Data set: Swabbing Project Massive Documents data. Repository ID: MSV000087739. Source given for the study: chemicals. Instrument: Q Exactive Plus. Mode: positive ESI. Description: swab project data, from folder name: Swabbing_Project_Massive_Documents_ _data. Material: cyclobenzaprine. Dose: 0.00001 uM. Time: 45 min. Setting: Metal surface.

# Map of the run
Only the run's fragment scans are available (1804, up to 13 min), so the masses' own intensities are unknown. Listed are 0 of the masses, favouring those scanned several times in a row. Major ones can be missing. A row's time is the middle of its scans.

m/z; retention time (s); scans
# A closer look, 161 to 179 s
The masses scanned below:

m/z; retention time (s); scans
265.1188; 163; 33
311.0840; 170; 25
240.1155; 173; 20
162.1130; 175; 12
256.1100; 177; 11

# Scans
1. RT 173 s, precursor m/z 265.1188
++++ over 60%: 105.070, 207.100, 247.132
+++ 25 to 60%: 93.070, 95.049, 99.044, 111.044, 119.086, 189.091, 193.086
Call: Composition C13H17N2O4+; not identified further. Confidence 0.98. Likely class: Carboxylic acids and derivatives. This scan alone may not settle the call.

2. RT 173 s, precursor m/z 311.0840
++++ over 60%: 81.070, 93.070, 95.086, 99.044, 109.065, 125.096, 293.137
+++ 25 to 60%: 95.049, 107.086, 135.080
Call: By mass alone: 107.086 C8H11+, 95.086 C7H11+, 93.070 C7H9+, 81.070 C6H9+.

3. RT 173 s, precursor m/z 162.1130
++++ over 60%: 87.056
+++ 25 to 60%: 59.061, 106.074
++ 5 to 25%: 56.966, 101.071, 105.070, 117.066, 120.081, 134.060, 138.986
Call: Best ion formula, uncertain: C7H16NO3+. Much of the strong signal is not assigned to this ion.

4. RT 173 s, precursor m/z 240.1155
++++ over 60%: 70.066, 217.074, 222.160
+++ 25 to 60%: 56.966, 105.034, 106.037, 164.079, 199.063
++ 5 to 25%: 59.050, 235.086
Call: By mass alone: 70.066 C4H8N+, 59.050 C3H7O+. Commonly read as 70.066 (proline immonium), though other structures fit.

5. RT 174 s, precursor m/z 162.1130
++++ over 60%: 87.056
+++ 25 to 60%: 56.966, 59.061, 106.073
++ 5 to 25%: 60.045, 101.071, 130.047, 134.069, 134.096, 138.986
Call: Best ion formula, uncertain: C7H16NO3+. Much of the strong signal is not assigned to this ion.

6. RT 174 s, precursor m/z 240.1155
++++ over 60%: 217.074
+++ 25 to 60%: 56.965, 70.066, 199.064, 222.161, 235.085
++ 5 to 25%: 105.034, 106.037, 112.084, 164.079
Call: By mass alone: 70.066 C4H8N+. Commonly read as 70.066 (proline immonium), though other structures fit.

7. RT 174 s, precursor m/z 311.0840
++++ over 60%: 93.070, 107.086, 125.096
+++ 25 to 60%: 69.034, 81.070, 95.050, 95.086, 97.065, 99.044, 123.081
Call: By mass alone: 107.086 C8H11+, 95.086 C7H11+, 93.070 C7H9+, 81.070 C6H9+, 69.034 C4H5O+. Ranked ion formulas (unconfirmed): C18H16O3P+ 0.51; C19H16ClO2+ 0.14. Top candidate: [M+H]+ of C18H15O3P.

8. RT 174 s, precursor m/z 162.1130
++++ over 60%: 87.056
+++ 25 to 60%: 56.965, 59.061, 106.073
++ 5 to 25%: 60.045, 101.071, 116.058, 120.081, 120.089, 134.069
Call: Best ion formula, uncertain: C7H16NO3+. Much of the strong signal is not assigned to this ion.

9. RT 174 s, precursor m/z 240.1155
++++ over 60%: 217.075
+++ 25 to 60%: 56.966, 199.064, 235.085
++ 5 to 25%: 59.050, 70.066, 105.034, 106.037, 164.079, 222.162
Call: Reads as metal adduct ion. Confidence 0.68.

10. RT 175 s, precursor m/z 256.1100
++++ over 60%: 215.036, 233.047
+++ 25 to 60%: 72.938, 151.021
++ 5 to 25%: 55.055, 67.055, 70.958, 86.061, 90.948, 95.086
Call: Probably not a sample metabolite as such: iron adduct ion, FeC10H25O2Na+. Confidence 0.64.

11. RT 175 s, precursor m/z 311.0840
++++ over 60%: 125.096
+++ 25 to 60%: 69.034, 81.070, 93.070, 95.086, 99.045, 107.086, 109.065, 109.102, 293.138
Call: By mass alone: 107.086 C8H11+, 95.086 C7H11+, 93.070 C7H9+, 81.070 C6H9+, 69.034 C4H5O+. Ranked ion formulas (unconfirmed): C18H16O3P+ 0.39; C19H16ClO2+ 0.38.

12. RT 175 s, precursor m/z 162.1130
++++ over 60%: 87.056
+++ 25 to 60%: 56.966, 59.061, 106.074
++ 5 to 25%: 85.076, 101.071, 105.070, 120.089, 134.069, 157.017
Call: Best ion formula, uncertain: C7H16NO3+. Much of the strong signal is not assigned to this ion.

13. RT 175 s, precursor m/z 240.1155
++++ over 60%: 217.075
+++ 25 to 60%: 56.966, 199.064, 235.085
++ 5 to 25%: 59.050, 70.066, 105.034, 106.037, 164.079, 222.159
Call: Reads as metal adduct ion. Confidence 0.68.

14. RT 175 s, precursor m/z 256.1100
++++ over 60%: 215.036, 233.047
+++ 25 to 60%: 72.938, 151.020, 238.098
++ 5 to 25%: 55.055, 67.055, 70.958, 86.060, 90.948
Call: Probably not a sample metabolite as such: iron adduct ion, FeC10H25O2Na+. Confidence 0.64.

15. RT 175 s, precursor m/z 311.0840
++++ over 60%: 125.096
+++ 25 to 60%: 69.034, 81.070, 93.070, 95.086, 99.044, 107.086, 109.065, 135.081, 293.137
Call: By mass alone: 107.086 C8H11+, 95.086 C7H11+, 93.070 C7H9+, 81.070 C6H9+, 69.034 C4H5O+. Ranked ion formulas (unconfirmed): C19H16ClO2+ 0.37; C18H16O3P+ 0.32.

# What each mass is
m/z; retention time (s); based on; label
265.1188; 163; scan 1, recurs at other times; probably C13H17N2O4+ (perhaps background, or a peak's tail)
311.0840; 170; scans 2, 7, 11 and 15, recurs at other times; unassigned (perhaps background, or a peak's tail)
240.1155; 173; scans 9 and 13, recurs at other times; probably a metal adduct ion (perhaps background, or a peak's tail)
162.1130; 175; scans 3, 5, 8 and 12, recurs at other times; tentatively C7H16NO3+ (the spectrum may be mixed) (perhaps background, or a peak's tail)
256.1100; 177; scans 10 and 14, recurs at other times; probably an iron adduct ion (perhaps background, or a peak's tail)